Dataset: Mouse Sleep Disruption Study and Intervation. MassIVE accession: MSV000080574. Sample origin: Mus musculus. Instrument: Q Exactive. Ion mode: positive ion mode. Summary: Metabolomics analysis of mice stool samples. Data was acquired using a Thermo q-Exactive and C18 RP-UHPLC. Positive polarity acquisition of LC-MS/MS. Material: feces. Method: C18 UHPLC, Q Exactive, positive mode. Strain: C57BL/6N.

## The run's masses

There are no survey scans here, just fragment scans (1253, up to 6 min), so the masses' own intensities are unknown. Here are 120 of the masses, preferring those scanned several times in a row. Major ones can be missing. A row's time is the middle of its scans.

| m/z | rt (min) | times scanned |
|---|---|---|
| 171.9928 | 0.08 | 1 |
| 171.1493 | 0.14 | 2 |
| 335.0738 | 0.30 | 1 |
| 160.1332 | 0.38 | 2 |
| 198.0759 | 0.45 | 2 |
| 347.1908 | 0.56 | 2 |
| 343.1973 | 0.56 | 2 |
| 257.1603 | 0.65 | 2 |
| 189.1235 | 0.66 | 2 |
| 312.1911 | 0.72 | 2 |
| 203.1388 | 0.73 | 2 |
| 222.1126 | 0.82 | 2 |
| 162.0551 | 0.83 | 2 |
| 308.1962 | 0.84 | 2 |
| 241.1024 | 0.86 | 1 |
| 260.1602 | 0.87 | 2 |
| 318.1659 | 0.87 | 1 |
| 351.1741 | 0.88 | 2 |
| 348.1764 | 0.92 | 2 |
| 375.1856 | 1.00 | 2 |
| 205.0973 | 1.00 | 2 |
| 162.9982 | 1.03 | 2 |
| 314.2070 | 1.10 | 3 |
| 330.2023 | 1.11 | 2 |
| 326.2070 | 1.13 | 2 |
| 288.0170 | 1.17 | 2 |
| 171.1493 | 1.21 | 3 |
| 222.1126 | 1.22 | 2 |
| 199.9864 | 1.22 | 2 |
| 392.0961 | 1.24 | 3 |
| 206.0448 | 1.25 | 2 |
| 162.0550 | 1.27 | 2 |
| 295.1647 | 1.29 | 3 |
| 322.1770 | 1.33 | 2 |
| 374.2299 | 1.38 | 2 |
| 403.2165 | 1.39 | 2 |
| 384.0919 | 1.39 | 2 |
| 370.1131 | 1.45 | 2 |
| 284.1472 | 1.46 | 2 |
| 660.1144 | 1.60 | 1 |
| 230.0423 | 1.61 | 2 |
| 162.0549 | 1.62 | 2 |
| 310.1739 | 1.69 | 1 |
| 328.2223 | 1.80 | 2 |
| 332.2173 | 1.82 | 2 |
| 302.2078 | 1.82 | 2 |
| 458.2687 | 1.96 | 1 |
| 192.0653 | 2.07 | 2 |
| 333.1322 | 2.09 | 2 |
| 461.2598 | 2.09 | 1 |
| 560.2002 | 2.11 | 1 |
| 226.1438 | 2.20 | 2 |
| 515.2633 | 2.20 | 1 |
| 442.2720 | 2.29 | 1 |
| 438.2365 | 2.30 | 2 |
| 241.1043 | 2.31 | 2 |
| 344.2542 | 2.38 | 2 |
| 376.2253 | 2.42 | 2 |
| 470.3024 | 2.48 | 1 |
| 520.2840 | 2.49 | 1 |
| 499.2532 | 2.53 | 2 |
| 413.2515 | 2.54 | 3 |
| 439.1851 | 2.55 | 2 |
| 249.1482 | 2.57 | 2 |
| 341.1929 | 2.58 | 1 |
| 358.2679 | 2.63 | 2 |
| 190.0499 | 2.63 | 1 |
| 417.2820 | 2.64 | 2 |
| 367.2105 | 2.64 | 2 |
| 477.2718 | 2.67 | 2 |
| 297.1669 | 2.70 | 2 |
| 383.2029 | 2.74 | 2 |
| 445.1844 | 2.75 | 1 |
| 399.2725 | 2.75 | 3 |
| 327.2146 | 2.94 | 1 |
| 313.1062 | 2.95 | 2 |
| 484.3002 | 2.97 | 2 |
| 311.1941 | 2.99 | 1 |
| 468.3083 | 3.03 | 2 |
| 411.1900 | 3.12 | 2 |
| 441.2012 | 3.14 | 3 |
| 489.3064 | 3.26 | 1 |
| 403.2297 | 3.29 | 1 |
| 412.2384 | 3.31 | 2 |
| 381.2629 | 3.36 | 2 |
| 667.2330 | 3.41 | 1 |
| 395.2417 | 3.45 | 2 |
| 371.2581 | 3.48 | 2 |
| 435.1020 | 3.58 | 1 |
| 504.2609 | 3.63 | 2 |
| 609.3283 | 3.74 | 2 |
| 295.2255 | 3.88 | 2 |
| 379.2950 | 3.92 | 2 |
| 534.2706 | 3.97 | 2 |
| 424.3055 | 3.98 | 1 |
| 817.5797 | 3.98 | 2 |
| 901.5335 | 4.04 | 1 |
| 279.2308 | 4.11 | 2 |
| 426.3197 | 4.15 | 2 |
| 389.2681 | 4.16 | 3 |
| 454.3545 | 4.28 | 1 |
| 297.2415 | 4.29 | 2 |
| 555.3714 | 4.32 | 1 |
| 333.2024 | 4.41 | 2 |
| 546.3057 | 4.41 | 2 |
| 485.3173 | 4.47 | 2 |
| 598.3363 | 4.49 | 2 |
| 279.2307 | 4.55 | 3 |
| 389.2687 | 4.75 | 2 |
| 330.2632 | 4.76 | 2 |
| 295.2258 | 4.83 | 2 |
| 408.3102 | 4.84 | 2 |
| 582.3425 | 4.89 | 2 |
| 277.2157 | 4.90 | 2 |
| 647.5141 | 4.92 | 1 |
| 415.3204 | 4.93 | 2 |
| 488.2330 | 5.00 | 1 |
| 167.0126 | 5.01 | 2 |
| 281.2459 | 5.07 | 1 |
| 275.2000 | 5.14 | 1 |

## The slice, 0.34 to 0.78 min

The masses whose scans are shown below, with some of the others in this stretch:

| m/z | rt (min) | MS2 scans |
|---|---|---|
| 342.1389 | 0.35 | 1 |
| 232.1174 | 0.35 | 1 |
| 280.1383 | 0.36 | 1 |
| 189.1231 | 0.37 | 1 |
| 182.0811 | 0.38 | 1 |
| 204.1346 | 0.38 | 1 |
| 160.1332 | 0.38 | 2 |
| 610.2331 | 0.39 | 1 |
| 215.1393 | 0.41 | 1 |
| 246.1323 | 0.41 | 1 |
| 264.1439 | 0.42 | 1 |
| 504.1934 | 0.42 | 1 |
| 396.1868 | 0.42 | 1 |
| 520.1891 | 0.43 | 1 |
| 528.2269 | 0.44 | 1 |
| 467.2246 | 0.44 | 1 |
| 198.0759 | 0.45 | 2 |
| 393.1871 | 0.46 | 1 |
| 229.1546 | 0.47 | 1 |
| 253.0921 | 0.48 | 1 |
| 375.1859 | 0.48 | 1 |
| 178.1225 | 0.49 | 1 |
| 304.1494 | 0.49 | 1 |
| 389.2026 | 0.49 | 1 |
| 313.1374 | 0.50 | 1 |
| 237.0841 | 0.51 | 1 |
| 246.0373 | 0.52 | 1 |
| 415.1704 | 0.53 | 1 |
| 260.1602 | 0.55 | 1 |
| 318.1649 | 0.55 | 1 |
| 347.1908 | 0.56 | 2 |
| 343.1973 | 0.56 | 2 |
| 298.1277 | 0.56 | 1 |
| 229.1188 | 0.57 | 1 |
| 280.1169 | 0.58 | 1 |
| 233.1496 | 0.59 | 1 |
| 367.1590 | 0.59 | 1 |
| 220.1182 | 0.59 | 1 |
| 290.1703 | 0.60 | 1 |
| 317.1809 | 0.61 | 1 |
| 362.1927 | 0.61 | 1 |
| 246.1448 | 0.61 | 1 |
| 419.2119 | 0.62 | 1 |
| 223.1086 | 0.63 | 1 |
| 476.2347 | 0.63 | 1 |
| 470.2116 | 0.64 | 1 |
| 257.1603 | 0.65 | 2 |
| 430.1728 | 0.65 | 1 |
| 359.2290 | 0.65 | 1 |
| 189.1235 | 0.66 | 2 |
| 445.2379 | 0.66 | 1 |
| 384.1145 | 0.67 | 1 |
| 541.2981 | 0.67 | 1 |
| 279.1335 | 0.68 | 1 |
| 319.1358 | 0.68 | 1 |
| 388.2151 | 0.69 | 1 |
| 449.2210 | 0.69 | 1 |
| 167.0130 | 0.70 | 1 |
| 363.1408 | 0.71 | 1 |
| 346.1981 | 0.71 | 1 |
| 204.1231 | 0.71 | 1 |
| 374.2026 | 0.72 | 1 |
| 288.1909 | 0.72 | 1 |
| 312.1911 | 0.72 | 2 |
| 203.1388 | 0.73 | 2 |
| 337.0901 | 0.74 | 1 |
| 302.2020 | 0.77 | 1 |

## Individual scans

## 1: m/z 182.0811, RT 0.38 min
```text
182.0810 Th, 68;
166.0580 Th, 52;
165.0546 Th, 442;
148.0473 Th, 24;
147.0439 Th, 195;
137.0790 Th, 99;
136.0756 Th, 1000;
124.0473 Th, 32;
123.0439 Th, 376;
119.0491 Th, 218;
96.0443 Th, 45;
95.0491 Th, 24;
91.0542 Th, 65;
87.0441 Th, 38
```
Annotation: Tyrosine, C9H11NO3, [M+H]+, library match (level 2). SMILES NC(Cc1ccc(O)cc1)C(=O)O A positional isomer or stereoisomer could give the same spectrum. Class: Organic acids and derivatives > Carboxylic acids and derivatives.
Peaks: m/z 182.0810 C9H12NO3+ precursor | m/z 165.0546 C9H9O3+ (loss of NH3) | m/z 147.0439 C9H7O2+ (loss of H2O + NH3) | m/z 136.0756 C8H10NO+ (loss of CH2O2) | m/z 123.0439 C7H7O2+ (loss of C2H5NO) | m/z 119.0491 C8H7O+ (loss of CH5NO2) | m/z 95.0491 C6H7O+ (loss of C3H5NO2) | m/z 91.0542 C7H7+ (loss of C2H5NO3)

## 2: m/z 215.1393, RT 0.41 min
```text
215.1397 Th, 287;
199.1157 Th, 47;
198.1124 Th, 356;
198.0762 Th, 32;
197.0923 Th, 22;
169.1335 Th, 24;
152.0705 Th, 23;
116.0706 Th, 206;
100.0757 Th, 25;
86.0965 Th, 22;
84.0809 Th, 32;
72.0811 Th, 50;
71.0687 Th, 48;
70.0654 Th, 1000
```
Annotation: Ion formula C10H19N2O3+; adduct and structure open. Class: Carboxylic acids and derivatives.
Peaks: m/z 215.1397 C10H19N2O3+ precursor | m/z 198.1124 C10H16NO3+ (loss of NH3) | m/z 116.0706 C5H10NO2+ (loss of C5H9NO) | m/z 72.0811 C4H10N+ (loss of C6H9NO3) | m/z 70.0654 C4H8N+ (loss of C6H11NO3)

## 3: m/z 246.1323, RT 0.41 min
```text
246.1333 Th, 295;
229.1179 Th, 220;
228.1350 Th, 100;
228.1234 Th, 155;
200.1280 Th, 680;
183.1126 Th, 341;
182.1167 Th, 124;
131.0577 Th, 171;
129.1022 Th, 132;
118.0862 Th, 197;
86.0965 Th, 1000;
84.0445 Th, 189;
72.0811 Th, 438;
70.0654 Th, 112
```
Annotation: Ion formula C11H20NO5+; adduct and structure open. Class: Carboxylic acids and derivatives.
Peaks: m/z 246.1333 C11H20NO5+ precursor | m/z 228.1234 C11H18NO4+ (loss of H2O) | m/z 200.1280 C10H18NO3+ (loss of CH2O2) | m/z 182.1167 C10H16NO2+ (loss of CH2O2 + H2O) | m/z 118.0862 C5H12NO2+ (loss of C6H8O3) | m/z 86.0965 C5H12N+ (loss of C6H8O5) | m/z 84.0445 C4H6NO+ (loss of C7H14O4) | m/z 72.0811 C4H10N+ (loss of C7H10O5) | m/z 70.0654 C4H8N+ (loss of C7H12O5)

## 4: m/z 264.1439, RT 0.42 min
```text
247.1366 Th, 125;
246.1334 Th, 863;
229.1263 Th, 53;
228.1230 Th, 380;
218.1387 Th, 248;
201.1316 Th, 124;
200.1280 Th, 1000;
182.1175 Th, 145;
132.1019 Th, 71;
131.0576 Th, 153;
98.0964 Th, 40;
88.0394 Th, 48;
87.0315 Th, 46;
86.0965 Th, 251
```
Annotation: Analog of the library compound (CC(C)CC(NC(C=O)C(O)C(O)C(O)CO)C(=O)O); mass difference -30.0106, -CH2O. Formula C11H21NO6, [M+H]+. The link is tentative.
Peaks: m/z 246.1334 C11H20NO5+ (loss of H2O) | m/z 228.1230 C11H18NO4+ (loss of 2 H2O) | m/z 218.1387 C10H20NO4+ (loss of CH2O2) | m/z 200.1280 C10H18NO3+ (loss of CH2O2 + H2O) | m/z 182.1175 C10H16NO2+ | m/z 132.1019 C6H14NO2+ (loss of C5H8O4) | m/z 98.0964 C6H12N+ (loss of C5H10O6) | m/z 88.0394 C3H6NO2+ (loss of C8H16O4) | m/z 86.0965 C5H12N+ (loss of C6H10O6)

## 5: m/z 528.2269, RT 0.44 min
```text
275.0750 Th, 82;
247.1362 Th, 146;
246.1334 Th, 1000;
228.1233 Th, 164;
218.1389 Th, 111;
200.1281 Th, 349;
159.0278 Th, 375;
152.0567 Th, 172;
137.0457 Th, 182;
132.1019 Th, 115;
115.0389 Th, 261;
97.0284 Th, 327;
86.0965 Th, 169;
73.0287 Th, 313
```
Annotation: Ion formula C21H38NO14+; adduct and structure open.
Peaks: m/z 275.0750 C11H15O8+ | m/z 246.1334 C11H20NO5+ | m/z 228.1233 C11H18NO4+ | m/z 218.1389 C10H20NO4+ | m/z 200.1281 C10H18NO3+ | m/z 159.0278 C6H7O5+ | m/z 132.1019 C6H14NO2+ | m/z 115.0389 C5H7O3+ | m/z 97.0284 C5H5O2+ | m/z 86.0965 C5H12N+ | m/z 73.0287 C3H5O2+

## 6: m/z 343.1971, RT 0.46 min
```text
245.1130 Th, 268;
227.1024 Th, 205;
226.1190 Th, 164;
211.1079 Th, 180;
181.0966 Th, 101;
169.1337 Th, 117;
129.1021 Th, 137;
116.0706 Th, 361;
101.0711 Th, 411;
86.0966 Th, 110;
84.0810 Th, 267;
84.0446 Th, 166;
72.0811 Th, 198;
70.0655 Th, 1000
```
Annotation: Likely formula C15H26N4O5 ([M+H]+, ion C15H27N4O5+).
Peaks: m/z 245.1130 C10H17N2O5+ (loss of C5H10N2) | m/z 227.1024 C10H15N2O4+ (loss of C5H12N2O) | m/z 226.1190 C10H16N3O3+ (loss of C5H11NO2) | m/z 211.1079 C10H15N2O3+ (loss of C5H12N2O2) | m/z 181.0966 C9H13N2O2+ (loss of C6H14N2O3) | m/z 169.1337 C9H17N2O+ (loss of C6H10N2O4) | m/z 129.1021 C6H13N2O+ | m/z 116.0706 C5H10NO2+ | m/z 101.0711 C4H9N2O+ | m/z 86.0966 C5H12N+ | m/z 84.0810 C5H10N+ | m/z 84.0446 C4H6NO+ | m/z 72.0811 C4H10N+ | m/z 70.0655 C4H8N+

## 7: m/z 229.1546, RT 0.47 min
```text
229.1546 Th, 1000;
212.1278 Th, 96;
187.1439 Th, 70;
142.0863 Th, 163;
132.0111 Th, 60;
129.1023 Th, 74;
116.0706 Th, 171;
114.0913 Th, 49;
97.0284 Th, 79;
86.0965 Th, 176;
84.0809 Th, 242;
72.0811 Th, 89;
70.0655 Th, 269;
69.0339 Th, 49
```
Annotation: Likely formula C11H20N2O3 ([M+H]+, ion C11H21N2O3+). Class: Carboxylic acids and derivatives.
Peaks: m/z 229.1546 C11H21N2O3+ precursor | m/z 212.1278 C11H18NO3+ (loss of NH3) | m/z 187.1439 C9H19N2O2+ (loss of C2H2O) | m/z 142.0863 C7H12NO2+ (loss of C4H9NO) | m/z 129.1023 C6H13N2O+ (loss of C5H8O2) | m/z 116.0706 C5H10NO2+ (loss of C6H11NO) | m/z 114.0913 C6H12NO+ (loss of C5H9NO2) | m/z 97.0284 C5H5O2+ (loss of C6H16N2O) | m/z 86.0965 C5H12N+ (loss of C6H9NO3) | m/z 84.0809 C5H10N+ (loss of C6H11NO3) | m/z 72.0811 C4H10N+ (loss of C7H11NO3) | m/z 70.0655 C4H8N+ (loss of C7H13NO3) | m/z 69.0339 C4H5O+ (loss of C7H16N2O2)

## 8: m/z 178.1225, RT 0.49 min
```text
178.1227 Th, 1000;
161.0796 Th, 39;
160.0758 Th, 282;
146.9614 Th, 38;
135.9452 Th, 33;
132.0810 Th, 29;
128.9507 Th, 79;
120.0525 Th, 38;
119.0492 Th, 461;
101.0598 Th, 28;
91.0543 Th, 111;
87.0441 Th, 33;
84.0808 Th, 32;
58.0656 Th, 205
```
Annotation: Ion formula C11H16NO+; adduct and structure open.
Peaks: m/z 178.1227 C11H16NO+ precursor | m/z 132.0810 C9H10N+ (loss of C2H6O) | m/z 119.0492 C8H7O+ (loss of C3H9N) | m/z 91.0543 C7H7+ (loss of C4H9NO) | m/z 84.0808 C5H10N+ (loss of C6H6O) | m/z 58.0656 C3H8N+ (loss of C8H8O)
Structure candidates for C11H16NO [M]+, most likely first: (2-formylphenyl)methyl-trimethylazanium, C[N+](C)(C)Cc1ccccc1C=O, p=0.40 | trimethyl(phenacyl)azanium, C[N+](C)(C)CC(=O)c1ccccc1, p=0.23 | other, p=0.37

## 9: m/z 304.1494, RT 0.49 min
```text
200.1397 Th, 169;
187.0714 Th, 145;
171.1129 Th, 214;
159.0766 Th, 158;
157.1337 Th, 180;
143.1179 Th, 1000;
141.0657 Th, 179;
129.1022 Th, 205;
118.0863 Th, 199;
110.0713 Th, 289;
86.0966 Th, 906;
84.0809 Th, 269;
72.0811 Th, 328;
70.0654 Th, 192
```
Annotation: Likely formula C12H21N3O6 ([M+H]+, ion C12H22N3O6+).
Peaks: m/z 200.1397 C9H18N3O2+ (loss of C3H4O4) | m/z 187.0714 C7H11N2O4+ (loss of C5H11NO2) | m/z 171.1129 C8H15N2O2+ (loss of C4H7NO4) | m/z 159.0766 C6H11N2O3+ (loss of C6H11NO3) | m/z 157.1337 C8H17N2O+ (loss of C4H5NO5) | m/z 143.1179 C7H15N2O+ (loss of C5H7NO5) | m/z 141.0657 C6H9N2O2+ (loss of C6H13NO4) | m/z 129.1022 C6H13N2O+ (loss of C6H9NO5) | m/z 118.0863 C5H12NO2+ (loss of C7H10N2O4) | m/z 110.0713 C5H8N3+ (loss of C7H14O6) | m/z 86.0966 C5H12N+ | m/z 84.0809 C5H10N+ | m/z 72.0811 C4H10N+ | m/z 70.0654 C4H8N+
Structure candidates for C12H21N3O6 [M+H]+, most likely first: Gly-Ile-Asp, CCC(C)C(NC(=O)CN)C(=O)NC(CC(=O)O)C(=O)O, p=0.10 | Gly-Leu-Asp, CC(C)CC(NC(=O)CN)C(=O)NC(CC(=O)O)C(=O)O, p=0.06 | other, p=0.84

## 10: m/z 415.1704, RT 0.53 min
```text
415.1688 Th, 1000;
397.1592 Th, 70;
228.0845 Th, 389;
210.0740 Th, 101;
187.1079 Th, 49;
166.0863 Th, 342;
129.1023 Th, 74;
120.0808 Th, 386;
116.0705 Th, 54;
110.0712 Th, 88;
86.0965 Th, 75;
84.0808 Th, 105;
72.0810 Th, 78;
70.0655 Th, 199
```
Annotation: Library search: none. Formula candidates: C18H27N2O9+, score 0.69. The first would be C18H26N2O9 as [M+H]+. Under C18H27N2O9+: fragments: 397.1592 C18H25N2O8+, 187.1079 C8H15N2O3+, 166.0863 C9H12NO2+, 129.1023 C6H13N2O+, 120.0808 C8H10N+, 116.0705 C5H10NO2+, 86.0965 C5H12N+, 84.0808 C5H10N+, 72.0810 C4H10N+, 70.0655 C4H8N+. Losses from the precursor: H2O to 397.1592.

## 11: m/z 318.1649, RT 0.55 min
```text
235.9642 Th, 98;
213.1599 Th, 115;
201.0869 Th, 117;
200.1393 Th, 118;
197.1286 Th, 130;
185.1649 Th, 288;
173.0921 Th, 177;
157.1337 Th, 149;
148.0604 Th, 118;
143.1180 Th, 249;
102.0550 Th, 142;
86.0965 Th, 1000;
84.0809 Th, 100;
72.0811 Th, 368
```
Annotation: Likely formula C13H23N3O6 ([M+H]+, ion C13H24N3O6+).
Peaks: m/z 213.1599 C11H21N2O2+ (loss of C2H3NO4) | m/z 201.0869 C8H13N2O4+ (loss of C5H11NO2) | m/z 200.1393 C9H18N3O2+ (loss of C4H6O4) | m/z 197.1286 C10H17N2O2+ (loss of C3H7NO4) | m/z 185.1649 C10H21N2O+ (loss of C3H3NO5) | m/z 173.0921 C7H13N2O3+ (loss of C6H11NO3) | m/z 157.1337 C8H17N2O+ (loss of C5H7NO5) | m/z 148.0604 C5H10NO4+ (loss of C8H14N2O2) | m/z 143.1180 C7H15N2O+ (loss of C6H9NO5) | m/z 102.0550 C4H8NO2+ | m/z 86.0965 C5H12N+ | m/z 84.0809 C5H10N+ | m/z 72.0811 C4H10N+

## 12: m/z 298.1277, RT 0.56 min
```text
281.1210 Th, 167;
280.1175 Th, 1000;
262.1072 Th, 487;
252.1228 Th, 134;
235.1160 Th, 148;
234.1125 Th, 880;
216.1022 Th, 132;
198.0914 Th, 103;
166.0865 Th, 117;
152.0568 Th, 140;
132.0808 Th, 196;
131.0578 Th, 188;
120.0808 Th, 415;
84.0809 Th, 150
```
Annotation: Likely formula C14H19NO6 ([M+H]+, ion C14H20NO6+). Class: Carboxylic acids and derivatives.
Peaks: m/z 280.1175 C14H18NO5+ (loss of H2O) | m/z 262.1072 C14H16NO4+ (loss of 2 H2O) | m/z 252.1228 C13H18NO4+ (loss of CH2O2) | m/z 234.1125 C13H16NO3+ (loss of CH2O2 + H2O) | m/z 216.1022 C13H14NO2+ | m/z 198.0914 C13H12NO+ | m/z 166.0865 C9H12NO2+ (loss of C5H8O4) | m/z 132.0808 C9H10N+ (loss of C5H10O6) | m/z 120.0808 C8H10N+ (loss of C6H10O6) | m/z 84.0809 C5H10N+
Structure candidates for C14H19NO6 [M+H]+, most likely first: O=C(O)C(Cc1ccccc1)NCC1(O)OCC(O)C1O, p=0.24 | O=C(O)C(Cc1ccccc1)NCC(=O)C(O)C(O)CO, p=0.19 | other, p=0.57

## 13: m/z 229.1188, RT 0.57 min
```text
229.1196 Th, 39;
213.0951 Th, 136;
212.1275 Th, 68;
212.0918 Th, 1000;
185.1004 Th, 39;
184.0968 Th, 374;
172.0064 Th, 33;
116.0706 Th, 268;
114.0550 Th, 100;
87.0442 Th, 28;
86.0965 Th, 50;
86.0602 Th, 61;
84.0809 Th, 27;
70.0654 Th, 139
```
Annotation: Likely formula C10H16N2O4 ([M+H]+, ion C10H17N2O4+). Class: Carboxylic acids and derivatives.
Peaks: m/z 229.1196 C10H17N2O4+ precursor | m/z 212.0918 C10H14NO4+ (loss of NH3) | m/z 184.0968 C9H14NO3+ (loss of CH3NO) | m/z 116.0706 C5H10NO2+ (loss of C5H7NO2) | m/z 114.0550 C5H8NO2+ (loss of C5H9NO2) | m/z 86.0965 C5H12N+ (loss of C5H5NO4) | m/z 86.0602 C4H8NO+ (loss of C6H9NO3) | m/z 70.0654 C4H8N+ (loss of C6H9NO4)
Structure candidates for C10H16N2O4 [M+H]+, most likely first: NC(=O)CCCC(=O)N1CCCC1C(=O)O (in silico), p=0.21 | other, p=0.79

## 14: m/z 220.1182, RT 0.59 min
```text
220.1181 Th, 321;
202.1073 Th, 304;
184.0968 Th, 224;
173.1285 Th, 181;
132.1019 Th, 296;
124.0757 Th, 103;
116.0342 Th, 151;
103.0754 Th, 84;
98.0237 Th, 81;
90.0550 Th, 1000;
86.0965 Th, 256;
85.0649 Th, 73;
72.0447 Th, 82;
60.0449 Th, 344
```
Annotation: C9H17NO5, [M+H]+: pantothenic acid or an isomer (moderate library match). C(=O)(NCCC(=O)O)C(O)C(C)(C)CO. Class: Organic oxygen compounds / Organooxygen compounds.
Peaks: m/z 220.1181 C9H18NO5+ precursor | m/z 202.1073 C9H16NO4+ (loss of H2O) | m/z 184.0968 C9H14NO3+ (loss of 2 H2O) | m/z 124.0757 C7H10NO+ | m/z 116.0342 C4H6NO3+ (loss of C5H12O2) | m/z 103.0754 C5H11O2+ (loss of C4H7NO3) | m/z 98.0237 C4H4NO2+ | m/z 90.0550 C3H8NO2+ (loss of C6H10O3) | m/z 86.0965 C5H12N+ (loss of C4H6O5) | m/z 85.0649 C5H9O+ (loss of C4H9NO4) | m/z 72.0447 C3H6NO+ (loss of C6H12O4)

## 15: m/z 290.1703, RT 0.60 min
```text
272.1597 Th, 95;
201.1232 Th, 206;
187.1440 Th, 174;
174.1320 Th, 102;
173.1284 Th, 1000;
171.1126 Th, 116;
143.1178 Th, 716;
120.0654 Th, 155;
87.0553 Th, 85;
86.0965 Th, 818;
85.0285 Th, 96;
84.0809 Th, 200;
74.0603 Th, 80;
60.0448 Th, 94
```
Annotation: Likely formula C12H23N3O5 ([M+H]+, ion C12H24N3O5+).
Peaks: m/z 272.1597 C12H22N3O4+ (loss of H2O) | m/z 201.1232 C9H17N2O3+ (loss of C3H7NO2) | m/z 187.1440 C9H19N2O2+ (loss of C3H5NO3) | m/z 173.1284 C8H17N2O2+ (loss of C4H7NO3) | m/z 171.1126 C8H15N2O2+ (loss of C4H9NO3) | m/z 143.1178 C7H15N2O+ (loss of C5H9NO4) | m/z 120.0654 C4H10NO3+ (loss of C8H14N2O2) | m/z 87.0553 C3H7N2O+ | m/z 86.0965 C5H12N+ | m/z 85.0285 C4H5O2+ | m/z 84.0809 C5H10N+ | m/z 74.0603 C3H8NO+ | m/z 60.0448 C2H6NO+
Structure candidates for C12H23N3O5 [M+H]+, most likely first: Gly-Thr-Ile, CCC(C)C(NC(=O)C(NC(=O)CN)C(C)O)C(=O)O, p=0.08 | Ser-Ala-Ile, CCC(C)C(NC(=O)C(C)NC(=O)C(N)CO)C(=O)O, p=0.04 | Gly-Ile-Thr, CCC(C)C(NC(=O)CN)C(=O)NC(C(=O)O)C(C)O, p=0.04 | other, p=0.84

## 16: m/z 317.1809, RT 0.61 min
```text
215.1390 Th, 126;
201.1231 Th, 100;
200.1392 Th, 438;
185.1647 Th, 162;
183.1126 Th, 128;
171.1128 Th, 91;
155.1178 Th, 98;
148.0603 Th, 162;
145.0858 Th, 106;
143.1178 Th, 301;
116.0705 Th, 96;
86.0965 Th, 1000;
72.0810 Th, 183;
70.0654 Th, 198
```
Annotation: Likely formula C13H24N4O5 ([M+H]+, ion C13H25N4O5+).
Peaks: m/z 215.1390 C10H19N2O3+ (loss of C3H6N2O2) | m/z 201.1231 C9H17N2O3+ (loss of C4H8N2O2) | m/z 200.1392 C9H18N3O2+ (loss of C4H7NO3) | m/z 185.1647 C10H21N2O+ (loss of C3H4N2O4) | m/z 183.1126 C9H15N2O2+ (loss of C4H10N2O3) | m/z 171.1128 C8H15N2O2+ (loss of C5H10N2O3) | m/z 155.1178 C8H15N2O+ (loss of C5H10N2O4) | m/z 148.0603 C5H10NO4+ (loss of C8H15N3O) | m/z 145.0858 C7H13O3+ (loss of C6H12N4O2) | m/z 143.1178 C7H15N2O+ (loss of C6H10N2O4) | m/z 116.0705 C5H10NO2+ | m/z 86.0965 C5H12N+ | m/z 72.0810 C4H10N+ | m/z 70.0654 C4H8N+

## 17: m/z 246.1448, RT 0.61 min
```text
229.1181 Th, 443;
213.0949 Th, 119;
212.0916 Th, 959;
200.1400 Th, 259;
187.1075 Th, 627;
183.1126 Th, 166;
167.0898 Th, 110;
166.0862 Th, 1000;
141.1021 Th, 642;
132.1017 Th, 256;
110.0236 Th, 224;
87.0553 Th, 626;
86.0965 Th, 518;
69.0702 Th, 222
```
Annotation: Comes out with scan 13, and together they fit one molecule, C10H16N2O4, as [M+H]+ there and [M+NH4]+ here. The ion is then C10H20N3O4+.
Peaks: m/z 229.1181 C10H17N2O4+ (loss of NH3) | m/z 200.1400 C9H18N3O2+ (loss of CH2O2) | m/z 187.1075 C8H15N2O3+ (loss of C2H5NO) | m/z 183.1126 C9H15N2O2+ (loss of CH5NO2) | m/z 166.0862 C9H12NO2+ | m/z 141.1021 C7H13N2O+ (loss of C3H7NO3) | m/z 132.1017 C6H14NO2+ (loss of C4H6N2O2) | m/z 110.0236 C5H4NO2+ | m/z 87.0553 C3H7N2O+ (loss of C7H13NO3) | m/z 86.0965 C5H12N+ (loss of C5H8N2O4) | m/z 69.0702 C5H9+ (loss of C5H11N3O4)
Structure candidates for C10H19N3O4 [M+H]+, most likely first: Asparaginyl-Isoleucine, CCC(C)C(NC(=O)C(N)CC(N)=O)C(=O)O, p=0.18 | Asn-Leu, CC(C)CC(NC(=O)C(N)CC(N)=O)C(=O)O, p=0.04 | other, p=0.78

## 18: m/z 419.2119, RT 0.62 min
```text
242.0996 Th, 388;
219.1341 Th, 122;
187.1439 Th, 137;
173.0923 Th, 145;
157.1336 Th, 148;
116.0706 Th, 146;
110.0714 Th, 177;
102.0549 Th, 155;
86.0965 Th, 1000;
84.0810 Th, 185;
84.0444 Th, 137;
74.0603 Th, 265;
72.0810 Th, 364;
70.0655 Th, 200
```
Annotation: Likely formula C17H30N4O8 ([M+H]+, ion C17H31N4O8+).
Peaks: m/z 219.1341 C9H19N2O4+ | m/z 187.1439 C9H19N2O2+ | m/z 173.0923 C7H13N2O3+ | m/z 157.1336 C8H17N2O+ | m/z 116.0706 C5H10NO2+ | m/z 110.0714 C5H8N3+ | m/z 102.0549 C4H8NO2+ | m/z 86.0965 C5H12N+ | m/z 84.0810 C5H10N+ | m/z 84.0444 C4H6NO+ | m/z 74.0603 C3H8NO+ | m/z 72.0810 C4H10N+ | m/z 70.0655 C4H8N+

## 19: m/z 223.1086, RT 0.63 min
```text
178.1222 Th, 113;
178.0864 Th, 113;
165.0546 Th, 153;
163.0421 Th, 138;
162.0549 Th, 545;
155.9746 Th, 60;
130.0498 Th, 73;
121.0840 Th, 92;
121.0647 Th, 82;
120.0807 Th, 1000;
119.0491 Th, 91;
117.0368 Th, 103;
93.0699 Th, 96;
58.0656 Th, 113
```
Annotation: Best ion formula, uncertain: C11H15N2O3+. Class: Carboxylic acids and derivatives.
Peaks: m/z 178.0864 C10H12NO2+ (loss of CH3NO) | m/z 165.0546 C9H9O3+ (loss of C2H6N2) | m/z 162.0549 C9H8NO2+ (loss of C2H7NO) | m/z 130.0498 C5H8NO3+ (loss of C6H7N) | m/z 121.0647 C8H9O+ (loss of C3H6N2O2) | m/z 120.0807 C8H10N+ (loss of C3H5NO3) | m/z 119.0491 C8H7O+ (loss of C3H8N2O2) | m/z 93.0699 C7H9+ (loss of C4H6N2O3) | m/z 58.0656 C3H8N+ (loss of C8H7NO3)

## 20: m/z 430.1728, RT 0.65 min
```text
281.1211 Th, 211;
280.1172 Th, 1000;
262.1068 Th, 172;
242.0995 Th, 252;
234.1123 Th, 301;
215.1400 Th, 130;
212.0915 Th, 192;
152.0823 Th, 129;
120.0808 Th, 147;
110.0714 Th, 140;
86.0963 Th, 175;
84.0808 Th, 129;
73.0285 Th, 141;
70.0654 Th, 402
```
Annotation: Likely formula C19H27NO10 ([M+H]+, ion C19H28NO10+).
Peaks: m/z 280.1172 C14H18NO5+ (loss of C5H10O5) | m/z 262.1068 C14H16NO4+ (loss of C5H12O6) | m/z 234.1123 C13H16NO3+ (loss of C6H12O7) | m/z 212.0915 C10H14NO4+ | m/z 152.0823 C9H12O2+• | m/z 120.0808 C8H10N+ | m/z 86.0963 C5H12N+ | m/z 84.0808 C5H10N+ | m/z 73.0285 C3H5O2+ | m/z 70.0654 C4H8N+

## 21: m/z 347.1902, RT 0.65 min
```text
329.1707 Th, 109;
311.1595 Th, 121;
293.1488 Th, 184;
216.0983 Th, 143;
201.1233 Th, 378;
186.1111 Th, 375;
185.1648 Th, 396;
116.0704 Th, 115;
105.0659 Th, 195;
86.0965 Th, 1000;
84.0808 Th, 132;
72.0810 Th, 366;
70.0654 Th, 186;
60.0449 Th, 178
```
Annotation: Likely formula C14H26N4O6 ([M+H]+, ion C14H27N4O6+).
Peaks: m/z 216.0983 C8H14N3O4+ (loss of C6H13NO2) | m/z 201.1233 C9H17N2O3+ (loss of C5H10N2O3) | m/z 185.1648 C10H21N2O+ (loss of C4H6N2O5) | m/z 116.0704 C5H10NO2+ | m/z 105.0659 C3H9N2O2+ | m/z 86.0965 C5H12N+ | m/z 84.0808 C5H10N+ | m/z 72.0810 C4H10N+ | m/z 70.0654 C4H8N+ | m/z 60.0449 C2H6NO+
Structure candidates for C14H26N4O6 [M+H]+, most likely first: Ser-Gln-Ile, CCC(C)C(NC(=O)C(CCC(N)=O)NC(=O)C(N)CO)C(=O)O, p=0.10 | Ser-Gln-Leu, CC(C)CC(NC(=O)C(CCC(N)=O)NC(=O)C(N)CO)C(=O)O, p=0.07 | other, p=0.83

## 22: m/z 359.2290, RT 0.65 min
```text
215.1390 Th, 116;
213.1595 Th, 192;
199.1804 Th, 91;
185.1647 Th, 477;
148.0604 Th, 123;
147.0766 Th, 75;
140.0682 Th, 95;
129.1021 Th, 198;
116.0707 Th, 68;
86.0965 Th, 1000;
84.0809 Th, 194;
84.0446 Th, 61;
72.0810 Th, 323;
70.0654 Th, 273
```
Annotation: Likely formula C16H30N4O5 ([M+H]+, ion C16H31N4O5+).
Peaks: m/z 215.1390 C10H19N2O3+ (loss of C6H12N2O2) | m/z 213.1595 C11H21N2O2+ (loss of C5H10N2O3) | m/z 199.1804 C11H23N2O+ (loss of C5H8N2O4) | m/z 185.1647 C10H21N2O+ (loss of C6H10N2O4) | m/z 148.0604 C5H10NO4+ | m/z 147.0766 C5H11N2O3+ | m/z 129.1021 C6H13N2O+ | m/z 116.0707 C5H10NO2+ | m/z 86.0965 C5H12N+ | m/z 84.0809 C5H10N+ | m/z 84.0446 C4H6NO+ | m/z 72.0810 C4H10N+ | m/z 70.0654 C4H8N+

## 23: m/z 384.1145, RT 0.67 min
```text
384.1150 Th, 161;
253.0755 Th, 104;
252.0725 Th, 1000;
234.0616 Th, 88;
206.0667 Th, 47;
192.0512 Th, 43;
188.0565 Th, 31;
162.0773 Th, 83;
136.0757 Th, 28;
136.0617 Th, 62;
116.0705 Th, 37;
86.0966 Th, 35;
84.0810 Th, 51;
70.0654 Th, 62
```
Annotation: [M+H]+, C14H17N5O8, O=C(O)CC(Nc1ncnc2c1ncn2C1OC(CO)C(O)C1O)C(=O)O, S-N6-succinyladenosine [level 2]. Belongs to Nucleosides, nucleotides, and analogues > Purine nucleosides.
Peaks: m/z 384.1150 C14H18N5O8+ precursor | m/z 252.0725 C9H10N5O4+ (*n1cnc2c(NC(CC(=O)O)C(=O)O)ncnc21) | m/z 162.0773 C7H8N5+ | m/z 136.0617 C5H6N5+ protonated adenine

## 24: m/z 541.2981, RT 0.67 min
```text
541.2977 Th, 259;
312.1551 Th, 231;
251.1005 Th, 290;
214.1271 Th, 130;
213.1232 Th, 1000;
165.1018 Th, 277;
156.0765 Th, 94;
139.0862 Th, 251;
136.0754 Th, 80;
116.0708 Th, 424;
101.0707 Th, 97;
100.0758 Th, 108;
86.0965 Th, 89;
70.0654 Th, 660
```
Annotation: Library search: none. No confident formula. Fragments with one fitting formula: 116.0708 C5H10NO2+, 101.0707 C4H9N2O+, 86.0965 C5H12N+, 70.0654 C4H8N+.

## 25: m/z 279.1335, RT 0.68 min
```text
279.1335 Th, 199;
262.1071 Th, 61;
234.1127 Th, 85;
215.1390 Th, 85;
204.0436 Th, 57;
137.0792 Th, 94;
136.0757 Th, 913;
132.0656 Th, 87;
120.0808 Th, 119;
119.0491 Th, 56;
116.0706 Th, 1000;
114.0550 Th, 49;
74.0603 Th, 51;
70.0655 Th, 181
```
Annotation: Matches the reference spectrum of tyrosyl-proline. Formula C14H18N2O4, ion [M+H]+, structure NC(Cc1ccc(O)cc1)C(=O)N1CCCC1C(=O)O. A positional isomer or stereoisomer could give the same spectrum. Compound class: Carboxylic acids and derivatives.
Peaks: m/z 279.1335 C14H19N2O4+ precursor | m/z 262.1071 C14H16NO4+ (loss of NH3) | m/z 234.1127 C13H16NO3+ (loss of CH3NO) | m/z 136.0757 C8H10NO+ tyrosine immonium | m/z 132.0656 C5H10NO3+ (loss of C9H9NO) | m/z 120.0808 C8H10N+ phenylalanine immonium | m/z 119.0491 C8H7O+ (loss of C6H12N2O3) | m/z 116.0706 C5H10NO2+ (*N1CCCC1C(=O)O) | m/z 114.0550 C5H8NO2+ (*N1CCCC1C(=O)O) | m/z 70.0655 C4H8N+ pyrrolinium (proline/pyrrolidine immonium)

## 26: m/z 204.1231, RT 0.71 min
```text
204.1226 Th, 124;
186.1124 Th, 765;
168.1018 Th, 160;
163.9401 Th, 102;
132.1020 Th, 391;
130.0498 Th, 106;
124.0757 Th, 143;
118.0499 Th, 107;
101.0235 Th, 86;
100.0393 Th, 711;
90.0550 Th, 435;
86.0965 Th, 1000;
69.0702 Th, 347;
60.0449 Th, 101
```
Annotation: Ion formula C9H18NO4+; adduct and structure open.
Peaks: m/z 204.1226 C9H18NO4+ precursor | m/z 186.1124 C9H16NO3+ (loss of H2O) | m/z 168.1018 C9H14NO2+ (loss of 2 H2O) | m/z 132.1020 C6H14NO2+ (loss of C3H4O2) | m/z 130.0498 C5H8NO3+ (loss of C4H10O) | m/z 124.0757 C7H10NO+ | m/z 118.0499 C4H8NO3+ (loss of C5H10O) | m/z 101.0235 C4H5O3+ (loss of C5H13NO) | m/z 100.0393 C4H6NO2+ (loss of C5H12O2) | m/z 90.0550 C3H8NO2+ (loss of C6H10O2) | m/z 86.0965 C5H12N+ (loss of C4H6O4) | m/z 69.0702 C5H9+ (loss of C4H9NO4) | m/z 60.0449 C2H6NO+ (loss of C7H12O3)

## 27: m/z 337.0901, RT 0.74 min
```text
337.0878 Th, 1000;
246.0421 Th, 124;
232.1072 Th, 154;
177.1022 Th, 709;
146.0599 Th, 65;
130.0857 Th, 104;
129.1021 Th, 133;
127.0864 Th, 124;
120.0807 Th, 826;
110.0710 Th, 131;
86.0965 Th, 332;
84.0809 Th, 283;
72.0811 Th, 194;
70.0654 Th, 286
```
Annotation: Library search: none. Formula candidates: C10H18N4O7P+, score 0.11. Fragments with one fitting formula: 120.0807 C8H10N+, 86.0965 C5H12N+, 84.0809 C5H10N+, 72.0811 C4H10N+, 70.0654 C4H8N+.

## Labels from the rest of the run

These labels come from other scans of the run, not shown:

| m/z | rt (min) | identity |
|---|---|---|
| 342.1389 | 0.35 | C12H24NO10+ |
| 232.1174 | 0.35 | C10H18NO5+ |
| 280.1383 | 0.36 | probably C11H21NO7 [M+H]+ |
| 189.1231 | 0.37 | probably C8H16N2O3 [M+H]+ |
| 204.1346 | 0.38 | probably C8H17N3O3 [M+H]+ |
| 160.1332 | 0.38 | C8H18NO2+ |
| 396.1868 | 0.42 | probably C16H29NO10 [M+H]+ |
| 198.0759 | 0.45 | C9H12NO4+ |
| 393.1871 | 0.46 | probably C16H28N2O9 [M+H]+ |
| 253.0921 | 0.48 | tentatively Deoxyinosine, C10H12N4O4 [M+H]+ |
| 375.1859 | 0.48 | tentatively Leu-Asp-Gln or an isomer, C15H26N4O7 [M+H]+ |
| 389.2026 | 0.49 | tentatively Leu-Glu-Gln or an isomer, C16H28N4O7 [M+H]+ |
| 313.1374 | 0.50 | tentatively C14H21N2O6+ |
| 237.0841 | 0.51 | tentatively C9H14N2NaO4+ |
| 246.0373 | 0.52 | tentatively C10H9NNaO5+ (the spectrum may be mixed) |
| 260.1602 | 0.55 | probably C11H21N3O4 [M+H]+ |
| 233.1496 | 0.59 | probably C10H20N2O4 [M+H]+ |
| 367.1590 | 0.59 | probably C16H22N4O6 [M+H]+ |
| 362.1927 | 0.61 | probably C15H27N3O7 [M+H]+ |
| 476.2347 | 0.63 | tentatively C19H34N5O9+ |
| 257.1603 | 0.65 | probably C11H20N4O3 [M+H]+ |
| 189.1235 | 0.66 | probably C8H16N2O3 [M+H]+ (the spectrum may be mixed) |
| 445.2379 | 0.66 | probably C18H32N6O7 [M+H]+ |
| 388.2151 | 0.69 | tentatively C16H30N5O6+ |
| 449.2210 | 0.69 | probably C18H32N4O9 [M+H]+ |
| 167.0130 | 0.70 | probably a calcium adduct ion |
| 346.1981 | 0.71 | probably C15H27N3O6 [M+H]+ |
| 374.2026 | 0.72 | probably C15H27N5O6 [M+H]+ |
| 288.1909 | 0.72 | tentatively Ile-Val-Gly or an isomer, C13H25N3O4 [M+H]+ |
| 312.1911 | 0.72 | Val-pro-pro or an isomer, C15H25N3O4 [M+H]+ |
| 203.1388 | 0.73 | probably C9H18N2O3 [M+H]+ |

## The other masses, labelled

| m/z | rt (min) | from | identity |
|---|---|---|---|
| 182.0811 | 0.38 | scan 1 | putatively Tyrosine, C9H11NO3 [M+H]+ |
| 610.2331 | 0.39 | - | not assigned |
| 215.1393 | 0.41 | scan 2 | C10H19N2O3+ |
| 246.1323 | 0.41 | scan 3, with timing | probably [M+H-H2O]+ of the molecule that gives 264.1439 (C11H21NO6) |
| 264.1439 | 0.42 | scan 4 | probably C11H21NO6 [M+H]+ |
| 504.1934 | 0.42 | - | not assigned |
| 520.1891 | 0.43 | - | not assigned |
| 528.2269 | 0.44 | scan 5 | C21H38NO14+ |
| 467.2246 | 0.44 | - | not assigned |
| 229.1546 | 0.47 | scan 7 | probably C11H20N2O3 [M+H]+ |
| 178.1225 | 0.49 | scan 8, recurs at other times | C11H16NO+ (perhaps background, or a peak's tail) |
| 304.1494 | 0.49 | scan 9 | probably C12H21N3O6 [M+H]+ |
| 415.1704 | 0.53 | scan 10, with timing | probably [M+Na]+ of the molecule that gives 393.1871 (C16H28N2O9) |
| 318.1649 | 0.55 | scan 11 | probably C13H23N3O6 [M+H]+ |
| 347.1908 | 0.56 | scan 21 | probably C14H26N4O6 [M+H]+ |
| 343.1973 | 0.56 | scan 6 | probably C15H26N4O5 [M+H]+ |
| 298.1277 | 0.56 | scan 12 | probably C14H19NO6 [M+H]+ |
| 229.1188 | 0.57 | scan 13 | probably C10H16N2O4 [M+H]+ |
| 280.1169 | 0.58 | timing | probably [M+H-H2O]+ of the molecule that gives 298.1277 (C14H19NO6) |
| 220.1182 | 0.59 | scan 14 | tentatively pantothenic acid or an isomer, C9H17NO5 [M+H]+ |
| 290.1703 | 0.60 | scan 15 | probably C12H23N3O5 [M+H]+ |
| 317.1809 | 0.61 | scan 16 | probably C13H24N4O5 [M+H]+ |
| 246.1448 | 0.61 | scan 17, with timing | probably [M+NH4]+ of the molecule that gives 229.1188 (C10H16N2O4) |
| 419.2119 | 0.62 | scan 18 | probably C17H30N4O8 [M+H]+ |
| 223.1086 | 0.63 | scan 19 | tentatively C11H15N2O3+ |
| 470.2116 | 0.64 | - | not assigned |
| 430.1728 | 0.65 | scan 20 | probably C19H27NO10 [M+H]+ |
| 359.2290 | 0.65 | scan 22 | probably C16H30N4O5 [M+H]+ |
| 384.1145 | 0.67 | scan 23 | putatively S-N6-succinyladenosine, C14H17N5O8 [M+H]+ |
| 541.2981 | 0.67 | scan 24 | not assigned |
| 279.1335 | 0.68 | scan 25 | putatively tyrosyl-proline, C14H18N2O4 [M+H]+ |
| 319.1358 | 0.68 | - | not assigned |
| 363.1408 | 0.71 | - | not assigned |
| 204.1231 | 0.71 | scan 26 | C9H18NO4+ |
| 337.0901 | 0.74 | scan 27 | not assigned |
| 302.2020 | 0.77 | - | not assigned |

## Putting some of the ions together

- At 0.42 min, 2 masses probably come from one molecule, C11H21NO6: 264.1439 [M+H]+ and 246.1323 [M+H-H2O]+.
- At 0.46 min, 2 masses probably come from one molecule, C16H28N2O9: 393.1871 [M+H]+ and 415.1704 [M+Na]+.
- At 0.56 min, 2 masses probably come from one molecule, C14H19NO6: 298.1277 [M+H]+ and 280.1169 [M+H-H2O]+.
- At 0.57 min, 2 masses probably come from one molecule, C10H16N2O4: 229.1188 [M+H]+ and 246.1448 [M+NH4]+.